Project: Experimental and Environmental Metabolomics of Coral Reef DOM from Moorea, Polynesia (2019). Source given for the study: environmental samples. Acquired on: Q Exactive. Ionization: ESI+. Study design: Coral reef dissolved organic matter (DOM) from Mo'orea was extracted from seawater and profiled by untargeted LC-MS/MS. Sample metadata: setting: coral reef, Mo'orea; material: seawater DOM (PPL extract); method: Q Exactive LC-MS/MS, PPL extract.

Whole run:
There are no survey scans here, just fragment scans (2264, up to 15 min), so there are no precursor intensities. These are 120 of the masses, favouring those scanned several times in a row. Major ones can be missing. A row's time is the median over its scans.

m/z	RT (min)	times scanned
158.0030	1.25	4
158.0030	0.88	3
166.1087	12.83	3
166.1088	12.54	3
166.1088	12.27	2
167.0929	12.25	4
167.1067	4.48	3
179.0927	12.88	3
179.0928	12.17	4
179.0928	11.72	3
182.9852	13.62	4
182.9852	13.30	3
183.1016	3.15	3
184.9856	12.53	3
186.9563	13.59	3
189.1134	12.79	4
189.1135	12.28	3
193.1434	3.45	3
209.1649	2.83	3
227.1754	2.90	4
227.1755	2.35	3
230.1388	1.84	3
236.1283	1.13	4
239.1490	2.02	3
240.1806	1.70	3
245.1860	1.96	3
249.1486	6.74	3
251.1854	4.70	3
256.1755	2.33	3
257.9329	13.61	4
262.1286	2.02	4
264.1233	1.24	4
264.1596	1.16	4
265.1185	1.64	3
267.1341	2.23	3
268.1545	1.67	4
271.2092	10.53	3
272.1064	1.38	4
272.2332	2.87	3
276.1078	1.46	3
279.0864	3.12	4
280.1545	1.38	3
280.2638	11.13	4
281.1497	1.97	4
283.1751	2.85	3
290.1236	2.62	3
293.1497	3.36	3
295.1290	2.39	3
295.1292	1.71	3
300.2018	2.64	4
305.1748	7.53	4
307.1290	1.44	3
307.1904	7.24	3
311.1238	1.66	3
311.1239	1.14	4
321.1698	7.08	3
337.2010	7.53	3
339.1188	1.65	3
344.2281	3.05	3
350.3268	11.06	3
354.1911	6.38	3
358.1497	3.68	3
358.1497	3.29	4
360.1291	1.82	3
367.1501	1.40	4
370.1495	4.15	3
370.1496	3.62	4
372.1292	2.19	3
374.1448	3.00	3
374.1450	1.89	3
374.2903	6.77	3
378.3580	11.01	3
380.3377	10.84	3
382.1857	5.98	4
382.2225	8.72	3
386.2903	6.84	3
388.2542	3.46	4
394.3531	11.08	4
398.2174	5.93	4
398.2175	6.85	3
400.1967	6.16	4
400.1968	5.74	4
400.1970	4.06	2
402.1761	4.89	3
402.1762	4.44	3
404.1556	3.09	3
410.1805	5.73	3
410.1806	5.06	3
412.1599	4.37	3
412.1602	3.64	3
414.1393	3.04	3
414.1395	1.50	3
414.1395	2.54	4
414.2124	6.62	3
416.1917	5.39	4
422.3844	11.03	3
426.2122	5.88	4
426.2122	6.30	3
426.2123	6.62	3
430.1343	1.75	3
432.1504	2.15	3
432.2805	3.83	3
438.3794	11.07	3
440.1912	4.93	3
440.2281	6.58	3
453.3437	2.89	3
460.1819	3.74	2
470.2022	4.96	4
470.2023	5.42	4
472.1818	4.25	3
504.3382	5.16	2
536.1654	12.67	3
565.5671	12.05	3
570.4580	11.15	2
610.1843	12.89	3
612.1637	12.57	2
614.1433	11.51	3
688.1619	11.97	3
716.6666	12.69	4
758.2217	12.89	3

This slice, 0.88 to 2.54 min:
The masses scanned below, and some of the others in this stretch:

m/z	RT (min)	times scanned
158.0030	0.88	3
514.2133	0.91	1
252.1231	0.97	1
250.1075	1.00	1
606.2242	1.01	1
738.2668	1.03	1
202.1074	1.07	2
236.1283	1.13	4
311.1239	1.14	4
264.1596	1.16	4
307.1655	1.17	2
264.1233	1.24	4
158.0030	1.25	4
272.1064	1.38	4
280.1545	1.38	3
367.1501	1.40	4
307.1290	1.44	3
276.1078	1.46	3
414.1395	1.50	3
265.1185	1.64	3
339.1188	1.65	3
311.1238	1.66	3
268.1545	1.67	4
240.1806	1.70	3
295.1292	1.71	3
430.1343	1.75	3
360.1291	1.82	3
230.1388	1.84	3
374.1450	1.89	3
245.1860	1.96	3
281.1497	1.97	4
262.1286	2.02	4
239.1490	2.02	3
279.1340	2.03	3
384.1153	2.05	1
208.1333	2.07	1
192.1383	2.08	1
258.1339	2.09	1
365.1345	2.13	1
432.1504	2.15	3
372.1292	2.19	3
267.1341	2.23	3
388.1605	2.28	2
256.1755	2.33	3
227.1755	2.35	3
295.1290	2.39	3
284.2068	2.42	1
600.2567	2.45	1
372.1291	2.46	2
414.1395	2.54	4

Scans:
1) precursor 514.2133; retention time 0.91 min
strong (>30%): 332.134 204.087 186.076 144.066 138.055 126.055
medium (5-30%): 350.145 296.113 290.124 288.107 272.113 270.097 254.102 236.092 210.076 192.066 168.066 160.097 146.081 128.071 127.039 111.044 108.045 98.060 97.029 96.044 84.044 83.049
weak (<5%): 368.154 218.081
Ion formula C20H36NO14+; adduct and structure open.
Peak formulas, by exact mass: 83.049 C5H7O+ | 84.044 C4H6NO+ | 96.044 C5H6NO+ | 97.029 C5H5O2+ | 98.060 C5H8NO+ | 108.045 C6H6NO+ | 111.044 C6H7O2+ | 126.055 C6H8NO2+ | 127.039 C6H7O3+ | 128.071 C6H10NO2+ | 138.055 C7H8NO2+ | 144.066 C6H10NO3+ | 146.081 C6H12NO3+ | 160.097 C7H14NO3+ | 168.066 C8H10NO3+ | 186.076 C8H12NO4+ | 192.066 C10H10NO3+ | 204.087 C8H14NO5+ | 210.076 C10H12NO4+ | 218.081 C12H12NO3+ | 236.092 C12H14NO4+ | 254.102 C12H16NO5+ | 270.097 C12H16NO6+ | 272.113 C12H18NO6+ | 290.124 C12H20NO7+ | 332.134 C14H22NO8+ | 350.145 C14H24NO9+ | 368.154 C14H26NO10+

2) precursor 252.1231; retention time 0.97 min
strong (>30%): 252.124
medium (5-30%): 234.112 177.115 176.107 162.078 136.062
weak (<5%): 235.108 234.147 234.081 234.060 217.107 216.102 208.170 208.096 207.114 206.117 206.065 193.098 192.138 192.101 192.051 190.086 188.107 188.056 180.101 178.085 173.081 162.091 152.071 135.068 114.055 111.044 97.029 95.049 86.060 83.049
Ion formula C13H18NO4+; adduct and structure open.
Peak formulas, by exact mass: 83.049 C5H7O+ | 86.060 C4H8NO+ | 95.049 C6H7O+ | 97.029 C5H5O2+ | 111.044 C6H7O2+ | 114.055 C5H8NO2+ | 135.068 C8H9NO+• | 152.071 C8H10NO2+ | 162.091 C10H12NO+ loss of C3H6O3 | 173.081 C8H13O4+ loss of C5H5N | 176.107 C11H14NO+ loss of C2H4O3 | 177.115 C11H15NO+• | 180.101 C10H14NO2+ loss of C3H4O2 | 188.107 C12H14NO+ loss of CH2O2 + H2O | 190.086 C11H12NO2+ loss of C2H6O2 | 206.117 C12H16NO2+ loss of CH2O2 | 216.102 C13H14NO2+ loss of 2 H2O | 234.112 C13H16NO3+ loss of H2O | 252.124 C13H18NO4+ (precursor)

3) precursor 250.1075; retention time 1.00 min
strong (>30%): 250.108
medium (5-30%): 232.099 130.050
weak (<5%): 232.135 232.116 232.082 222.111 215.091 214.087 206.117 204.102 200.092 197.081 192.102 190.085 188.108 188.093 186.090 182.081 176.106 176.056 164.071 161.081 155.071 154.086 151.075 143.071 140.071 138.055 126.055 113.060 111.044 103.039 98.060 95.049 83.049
Ion formula C13H16NO4+; adduct and structure open.
Peak formulas, by exact mass: 83.049 C5H7O+ | 95.049 C6H7O+ | 98.060 C5H8NO+ | 103.039 C4H7O3+ | 111.044 C6H7O2+ | 113.060 C6H9O2+ | 126.055 C6H8NO2+ | 130.050 C5H8NO3+ | 138.055 C7H8NO2+ | 140.071 C7H10NO2+ | 143.071 C7H11O3+ | 151.075 C9H11O2+ loss of C4H5NO2 | 154.086 C8H12NO2+ loss of C5H4O2 | 155.071 C8H11O3+ loss of C5H5NO | 161.081 C7H13O4+ loss of C6H3N | 164.071 C9H10NO2+ loss of C4H6O2 | 176.106 C11H14NO+ loss of C2H2O3 | 182.081 C9H12NO3+ loss of C4H4O | 188.108 C12H14NO+ loss of CH2O3 | 190.085 C11H12NO2+ loss of C2H4O2 | 192.102 C11H14NO2+ loss of C2H2O2 | 197.081 C10H13O4+ loss of C3H3N | 200.092 C9H14NO4+ loss of C4H2 | 204.102 C12H14NO2+ loss of CH2O2 | 206.117 C12H16NO2+ loss of CO2 | 214.087 C13H12NO2+ loss of 2 H2O | 250.108 C13H16NO4+ (precursor)

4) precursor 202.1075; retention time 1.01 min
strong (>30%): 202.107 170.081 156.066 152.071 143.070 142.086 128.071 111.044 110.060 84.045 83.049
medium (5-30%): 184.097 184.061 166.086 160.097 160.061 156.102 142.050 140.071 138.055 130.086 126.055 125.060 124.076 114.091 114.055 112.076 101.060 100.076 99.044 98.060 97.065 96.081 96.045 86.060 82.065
Ion formula C9H16NO4+; adduct and structure open.
Peak formulas, by exact mass: 82.065 C5H8N+ | 83.049 C5H7O+ | 84.045 C4H6NO+ | 86.060 C4H8NO+ | 96.045 C5H6NO+ | 96.081 C6H10N+ | 97.065 C6H9O+ | 98.060 C5H8NO+ | 99.044 C5H7O2+ | 100.076 C5H10NO+ | 101.060 C5H9O2+ | 110.060 C6H8NO+ loss of C3H8O3 | 111.044 C6H7O2+ loss of C3H9NO2 | 112.076 C6H10NO+ loss of C3H6O3 | 114.055 C5H8NO2+ loss of C4H8O2 | 114.091 C6H12NO+ loss of C3H4O3 | 124.076 C7H10NO+ loss of C2H6O3 | 125.060 C7H9O2+ loss of C2H7NO2 | 126.055 C6H8NO2+ loss of C3H8O2 | 128.071 C6H10NO2+ loss of C3H6O2 | 130.086 C6H12NO2+ loss of C3H4O2 | 138.055 C7H8NO2+ | 140.071 C7H10NO2+ loss of C2H6O2 | 142.050 C6H8NO3+ loss of C3H8O | 142.086 C7H12NO2+ loss of C2H4O2 | 143.070 C7H11O3+ loss of C2H5NO | 152.071 C8H10NO2+ | 156.066 C7H10NO3+ loss of C2H6O | 156.102 C8H14NO2+ loss of CH2O2 | 160.061 C6H10NO4+ loss of C3H6 | 160.097 C7H14NO3+ loss of C2H2O | 166.086 C9H12NO2+ loss of 2 H2O | 170.081 C8H12NO3+ loss of CH4O | 184.097 C9H14NO3+ loss of H2O | 202.107 C9H16NO4+ (precursor)

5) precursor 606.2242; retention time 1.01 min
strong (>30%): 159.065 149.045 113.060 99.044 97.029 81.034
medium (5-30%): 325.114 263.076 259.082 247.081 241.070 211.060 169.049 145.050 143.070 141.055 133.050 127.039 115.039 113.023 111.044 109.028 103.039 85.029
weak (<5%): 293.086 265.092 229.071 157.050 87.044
Best ion formula, uncertain: C22H40NO18+.
Peak formulas, by exact mass: 81.034 C5H5O+ | 85.029 C4H5O2+ | 87.044 C4H7O2+ | 97.029 C5H5O2+ | 99.044 C5H7O2+ | 103.039 C4H7O3+ | 109.028 C6H5O2+ | 111.044 C6H7O2+ | 113.023 C5H5O3+ | 113.060 C6H9O2+ | 115.039 C5H7O3+ | 127.039 C6H7O3+ | 133.050 C5H9O4+ | 141.055 C7H9O3+ | 143.070 C7H11O3+ | 145.050 C6H9O4+ | 149.045 C5H9O5+ | 157.050 C7H9O4+ | 159.065 C7H11O4+ | 169.049 C8H9O4+ | 211.060 C10H11O5+ | 229.071 C10H13O6+ | 241.070 C11H13O6+ | 247.081 C10H15O7+ | 259.082 C11H15O7+ | 263.076 C10H15O8+ | 265.092 C10H17O8+ | 293.086 C11H17O9+ | 325.114 C12H21O10+

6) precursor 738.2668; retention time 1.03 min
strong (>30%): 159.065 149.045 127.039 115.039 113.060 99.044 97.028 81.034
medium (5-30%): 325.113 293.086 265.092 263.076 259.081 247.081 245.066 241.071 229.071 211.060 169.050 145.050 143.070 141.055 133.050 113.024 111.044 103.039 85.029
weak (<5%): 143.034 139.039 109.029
Likely formula C27H44O22 ([M+NH4]+, ion C27H48NO22+).
Peak formulas, by exact mass: 81.034 C5H5O+ | 85.029 C4H5O2+ | 97.028 C5H5O2+ | 99.044 C5H7O2+ | 103.039 C4H7O3+ | 109.029 C6H5O2+ | 111.044 C6H7O2+ | 113.024 C5H5O3+ | 113.060 C6H9O2+ | 115.039 C5H7O3+ | 127.039 C6H7O3+ | 133.050 C5H9O4+ | 139.039 C7H7O3+ | 141.055 C7H9O3+ | 143.034 C6H7O4+ | 143.070 C7H11O3+ | 145.050 C6H9O4+ | 149.045 C5H9O5+ | 159.065 C7H11O4+ | 169.050 C8H9O4+ | 211.060 C10H11O5+ | 229.071 C10H13O6+ | 241.071 C11H13O6+ | 245.066 C10H13O7+ | 247.081 C10H15O7+ | 259.081 C11H15O7+ | 263.076 C10H15O8+ | 265.092 C10H17O8+ | 325.113 C12H21O10+

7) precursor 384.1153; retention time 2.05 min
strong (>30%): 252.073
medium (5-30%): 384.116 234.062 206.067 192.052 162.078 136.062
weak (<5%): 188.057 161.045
[M+H]+, C14H17N5O8, O1C(CO)C(O)C(O)C1n1cnc2c(NC(CC(=O)O)C(=O)O)ncnc21, S-N6-succinyladenosine [level 2].
Peak formulas, by exact mass: 136.062 C5H6N5+ protonated adenine | 162.078 C7H8N5+ | 188.057 C8H6N5O+ | 192.052 C7H6N5O2+ | 206.067 C8H8N5O2+ | 234.062 C9H8N5O3+ | 252.073 C9H10N5O4+ (piece *n1cnc2c(NC(CC(=O)O)C(=O)O)ncnc21) | 384.116 C14H18N5O8+ (precursor)

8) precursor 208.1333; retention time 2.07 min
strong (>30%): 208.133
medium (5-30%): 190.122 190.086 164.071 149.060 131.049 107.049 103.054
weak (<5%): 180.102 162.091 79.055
Ion formula C12H18NO2+; adduct and structure open.
Peak formulas, by exact mass: 79.055 C6H7+ | 103.054 C8H7+ | 107.049 C7H7O+ | 131.049 C9H7O+ | 149.060 C9H9O2+ loss of C3H9N | 162.091 C10H12NO+ loss of C2H6O | 164.071 C9H10NO2+ loss of C3H8 | 180.102 C10H14NO2+ loss of C2H4 | 190.122 C12H16NO+ loss of H2O | 208.133 C12H18NO2+ (precursor)

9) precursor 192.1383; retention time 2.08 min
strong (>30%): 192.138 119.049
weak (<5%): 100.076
Ion formula C12H18NO+; adduct and structure open.
Peak formulas, by exact mass: 100.076 C5H10NO+ loss of C7H8 | 119.049 C8H7O+ loss of C4H11N | 192.138 C12H18NO+ (precursor)

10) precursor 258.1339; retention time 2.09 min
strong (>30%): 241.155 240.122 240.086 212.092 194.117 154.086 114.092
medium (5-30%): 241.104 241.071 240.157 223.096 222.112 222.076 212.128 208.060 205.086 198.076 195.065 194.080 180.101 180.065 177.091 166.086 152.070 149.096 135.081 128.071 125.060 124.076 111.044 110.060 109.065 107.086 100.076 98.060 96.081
Ion formula C12H20NO5+; adduct and structure open.
Peak formulas, by exact mass: 96.081 C6H10N+ | 98.060 C5H8NO+ | 100.076 C5H10NO+ | 107.086 C8H11+ | 109.065 C7H9O+ | 110.060 C6H8NO+ | 111.044 C6H7O2+ | 114.092 C6H12NO+ | 124.076 C7H10NO+ | 125.060 C7H9O2+ | 128.071 C6H10NO2+ | 135.081 C9H11O+ | 149.096 C10H13O+ | 152.070 C8H10NO2+ | 154.086 C8H12NO2+ | 166.086 C9H12NO2+ loss of C3H8O3 | 177.091 C11H13O2+ | 180.101 C10H14NO2+ loss of C2H6O3 | 194.080 C10H12NO3+ | 194.117 C11H16NO2+ loss of CH2O2 + H2O | 195.065 C10H11O4+ | 198.076 C9H12NO4+ loss of C3H8O | 205.086 C12H13O3+ loss of 2 H2O + NH3 | 212.092 C10H14NO4+ loss of C2H6O | 212.128 C11H18NO3+ loss of CH2O2 | 222.112 C12H16NO3+ loss of 2 H2O | 223.096 C12H15O4+ loss of H2O + NH3

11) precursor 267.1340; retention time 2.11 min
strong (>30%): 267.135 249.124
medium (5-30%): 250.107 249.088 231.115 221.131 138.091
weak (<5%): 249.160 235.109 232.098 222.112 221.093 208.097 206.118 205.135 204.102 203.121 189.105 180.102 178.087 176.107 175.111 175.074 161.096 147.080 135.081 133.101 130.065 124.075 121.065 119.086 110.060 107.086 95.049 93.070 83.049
Ion formula C13H19N2O4+; adduct and structure open.
Peak formulas, by exact mass: 83.049 C5H7O+ | 93.070 C7H9+ | 95.049 C6H7O+ | 107.086 C8H11+ | 110.060 C6H8NO+ | 119.086 C9H11+ | 121.065 C8H9O+ | 124.075 C7H10NO+ | 130.065 C9H8N+ | 133.101 C10H13+ | 135.081 C9H11O+ | 138.091 C8H12NO+ | 147.080 C10H11O+ | 161.096 C11H13O+ | 176.107 C11H14NO+ loss of C2H5NO3 | 178.087 C10H12NO2+ loss of C3H7NO2 | 180.102 C10H14NO2+ loss of C3H5NO2 | 204.102 C12H14NO2+ loss of CH5NO2 | 206.118 C12H16NO2+ loss of CH3NO2 | 208.097 C11H14NO3+ loss of C2H5NO | 222.112 C12H16NO3+ loss of CH3NO | 235.109 C12H15N2O3+ loss of CH4O | 249.124 C13H17N2O3+ loss of H2O | 267.135 C13H19N2O4+ (precursor)

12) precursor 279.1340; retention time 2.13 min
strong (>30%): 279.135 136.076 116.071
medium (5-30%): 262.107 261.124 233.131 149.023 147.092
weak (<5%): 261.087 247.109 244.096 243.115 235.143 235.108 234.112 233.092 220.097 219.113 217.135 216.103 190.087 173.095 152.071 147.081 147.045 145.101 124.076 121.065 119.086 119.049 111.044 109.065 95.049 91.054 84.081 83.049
Ion formula C14H19N2O4+; adduct and structure open.
Peak formulas, by exact mass: 83.049 C5H7O+ | 84.081 C5H10N+ | 91.054 C7H7+ | 95.049 C6H7O+ | 109.065 C7H9O+ | 111.044 C6H7O2+ | 116.071 C5H10NO2+ | 119.049 C8H7O+ | 119.086 C9H11+ | 121.065 C8H9O+ | 124.076 C7H10NO+ | 136.076 C8H10NO+ | 145.101 C11H13+ | 147.045 C9H7O2+ | 147.081 C10H11O+ | 147.092 C9H11N2+ | 149.023 C8H5O3+ | 152.071 C8H10NO2+ | 173.095 C12H13O+ | 190.087 C11H12NO2+ loss of C3H7NO2 | 216.103 C13H14NO2+ loss of CH5NO2 | 219.113 C12H15N2O2+ loss of C2H4O2 | 220.097 C12H14NO3+ loss of C2H5NO | 233.092 C12H13N2O3+ loss of C2H6O | 234.112 C13H16NO3+ loss of CH3NO | 235.108 C12H15N2O3+ loss of C2H4O | 247.109 C13H15N2O3+ loss of CH4O | 261.124 C14H17N2O3+ loss of H2O | 262.107 C14H16NO4+ loss of NH3 | 279.135 C14H19N2O4+ (precursor)

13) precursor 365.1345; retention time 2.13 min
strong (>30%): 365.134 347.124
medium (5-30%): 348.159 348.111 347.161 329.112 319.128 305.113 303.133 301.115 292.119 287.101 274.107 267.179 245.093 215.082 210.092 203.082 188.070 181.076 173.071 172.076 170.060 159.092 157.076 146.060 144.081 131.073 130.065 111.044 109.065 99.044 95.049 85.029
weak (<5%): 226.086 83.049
Likely formula C17H20N2O7 ([M+H]+, ion C17H21N2O7+).
Peak formulas, by exact mass: 83.049 C5H7O+ | 85.029 C4H5O2+ | 95.049 C6H7O+ | 99.044 C5H7O2+ | 109.065 C7H9O+ | 111.044 C6H7O2+ | 130.065 C9H8N+ | 131.073 C9H9N+• | 144.081 C10H10N+ | 146.060 C9H8NO+ | 157.076 C10H9N2+ | 159.092 C10H11N2+ | 170.060 C11H8NO+ | 172.076 C11H10NO+ | 173.071 C10H9N2O+ | 181.076 C12H9N2+ | 188.070 C11H10NO2+ | 203.082 C11H11N2O2+ | 210.092 C14H12NO+ | 215.082 C12H11N2O2+ | 226.086 C14H12NO2+ | 245.093 C13H13N2O3+ | 274.107 C15H16NO4+ loss of C2H5NO3 | 292.119 C15H18NO5+ loss of C2H3NO2 | 301.115 C13H19NO7+• | 305.113 C15H17N2O5+ loss of C2H4O2 | 319.128 C16H19N2O5+ loss of CH2O2 | 347.124 C17H19N2O6+ loss of H2O | 365.134 C17H21N2O7+ (precursor)

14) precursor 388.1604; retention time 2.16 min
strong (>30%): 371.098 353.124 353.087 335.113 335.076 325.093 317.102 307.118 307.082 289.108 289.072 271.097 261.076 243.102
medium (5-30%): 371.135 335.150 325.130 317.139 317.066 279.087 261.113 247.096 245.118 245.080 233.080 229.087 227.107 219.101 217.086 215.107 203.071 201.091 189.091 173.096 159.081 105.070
Likely formula C17H22O9 ([M+NH4]+, ion C17H26NO9+).
Peak formulas, by exact mass: 105.070 C8H9+ | 159.081 C11H11O+ | 173.096 C12H13O+ | 189.091 C12H13O2+ | 201.091 C13H13O2+ | 203.071 C12H11O3+ | 215.107 C14H15O2+ | 219.101 C13H15O3+ | 227.107 C15H15O2+ | 229.087 C14H13O3+ | 243.102 C15H15O3+ | 245.080 C14H13O4+ | 245.118 C15H17O3+ | 247.096 C14H15O4+ | 261.076 C14H13O5+ | 261.113 C15H17O4+ | 271.097 C16H15O4+ | 279.087 C14H15O6+ | 289.072 C15H13O6+ | 289.108 C16H17O5+ | 307.082 C15H15O7+ | 307.118 C16H19O6+ | 317.102 C17H17O6+ | 325.093 C15H17O8+ | 335.113 C17H19O7+ loss of 2 H2O + NH3 | 353.124 C17H21O8+ loss of H2O + NH3 | 371.135 C17H23O9+ loss of NH3

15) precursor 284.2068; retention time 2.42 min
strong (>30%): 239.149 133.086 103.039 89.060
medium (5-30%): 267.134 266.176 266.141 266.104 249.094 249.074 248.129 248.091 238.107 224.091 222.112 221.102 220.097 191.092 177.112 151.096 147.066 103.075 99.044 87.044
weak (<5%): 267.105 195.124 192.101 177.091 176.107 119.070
Likely formula C12H26O6 ([M+NH4]+, ion C12H30NO6+).
Peak formulas, by exact mass: 87.044 C4H7O2+ | 89.060 C4H9O2+ | 99.044 C5H7O2+ | 103.039 C4H7O3+ | 103.075 C5H11O2+ | 119.070 C5H11O3+ | 133.086 C6H13O3+ | 147.066 C6H11O4+ | 151.096 C6H15O4+ | 195.124 C8H19O5+ loss of C4H11NO | 239.149 C10H23O6+ loss of C2H7N

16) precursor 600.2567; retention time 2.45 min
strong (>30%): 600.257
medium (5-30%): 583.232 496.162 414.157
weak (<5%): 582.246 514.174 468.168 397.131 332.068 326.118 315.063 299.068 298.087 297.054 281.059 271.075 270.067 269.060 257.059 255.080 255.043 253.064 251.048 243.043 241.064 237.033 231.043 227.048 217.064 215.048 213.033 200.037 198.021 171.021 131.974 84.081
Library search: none. No confident formula. Precursor loses H2O to 582.246. Small ions: 84.081 C5H10N+. Commonly read as 84.081 (lysine or pipecolate immonium), though other structures fit.

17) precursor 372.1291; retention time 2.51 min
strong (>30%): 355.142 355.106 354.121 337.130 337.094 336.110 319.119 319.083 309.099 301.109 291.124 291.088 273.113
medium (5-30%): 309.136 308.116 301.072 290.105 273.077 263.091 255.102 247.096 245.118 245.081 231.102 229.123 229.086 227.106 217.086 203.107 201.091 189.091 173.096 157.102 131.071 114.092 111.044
Best ion formula, uncertain: C16H22NO9+. This ion alone may not settle the call.

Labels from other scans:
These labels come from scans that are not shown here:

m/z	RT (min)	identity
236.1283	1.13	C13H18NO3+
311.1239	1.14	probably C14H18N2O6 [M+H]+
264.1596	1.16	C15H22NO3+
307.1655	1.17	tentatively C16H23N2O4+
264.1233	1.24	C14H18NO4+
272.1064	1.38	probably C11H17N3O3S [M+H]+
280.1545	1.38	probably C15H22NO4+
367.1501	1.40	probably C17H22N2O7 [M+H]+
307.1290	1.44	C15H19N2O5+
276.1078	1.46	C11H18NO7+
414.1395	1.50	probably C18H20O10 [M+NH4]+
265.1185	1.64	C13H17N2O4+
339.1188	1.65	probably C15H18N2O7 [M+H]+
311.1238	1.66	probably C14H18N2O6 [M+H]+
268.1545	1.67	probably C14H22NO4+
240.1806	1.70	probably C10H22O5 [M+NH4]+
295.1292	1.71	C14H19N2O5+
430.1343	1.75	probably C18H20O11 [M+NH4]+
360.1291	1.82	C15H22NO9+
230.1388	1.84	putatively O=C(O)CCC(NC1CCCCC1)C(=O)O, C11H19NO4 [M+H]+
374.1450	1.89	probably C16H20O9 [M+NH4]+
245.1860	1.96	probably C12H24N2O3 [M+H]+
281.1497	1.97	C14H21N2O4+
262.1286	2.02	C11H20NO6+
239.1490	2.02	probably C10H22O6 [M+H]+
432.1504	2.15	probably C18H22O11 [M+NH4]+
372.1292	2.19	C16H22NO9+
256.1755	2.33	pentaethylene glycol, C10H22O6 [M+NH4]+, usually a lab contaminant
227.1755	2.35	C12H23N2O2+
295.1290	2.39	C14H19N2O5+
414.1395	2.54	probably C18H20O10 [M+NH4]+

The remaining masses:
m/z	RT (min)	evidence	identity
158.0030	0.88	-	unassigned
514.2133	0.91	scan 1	C20H36NO14+
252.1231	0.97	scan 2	C13H18NO4+
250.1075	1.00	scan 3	C13H16NO4+
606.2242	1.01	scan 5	tentatively C22H40NO18+
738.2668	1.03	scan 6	probably C27H44O22 [M+NH4]+
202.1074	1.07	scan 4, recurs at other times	C9H16NO4+ (perhaps background, or a peak's tail)
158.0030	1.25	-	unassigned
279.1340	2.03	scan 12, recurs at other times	C14H19N2O4+ (perhaps background, or a peak's tail)
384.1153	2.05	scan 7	putatively S-N6-succinyladenosine, C14H17N5O8 [M+H]+
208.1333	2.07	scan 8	C12H18NO2+
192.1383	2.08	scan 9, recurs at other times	C12H18NO+ (perhaps background, or a peak's tail)
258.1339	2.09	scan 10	C12H20NO5+
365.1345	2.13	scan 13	probably C17H20N2O7 [M+H]+
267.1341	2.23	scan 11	C13H19N2O4+
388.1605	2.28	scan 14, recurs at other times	probably C17H22O9 [M+NH4]+ (perhaps background, or a peak's tail)
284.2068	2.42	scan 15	probably C12H26O6 [M+NH4]+
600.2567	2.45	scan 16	unassigned
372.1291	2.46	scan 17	tentatively C16H22NO9+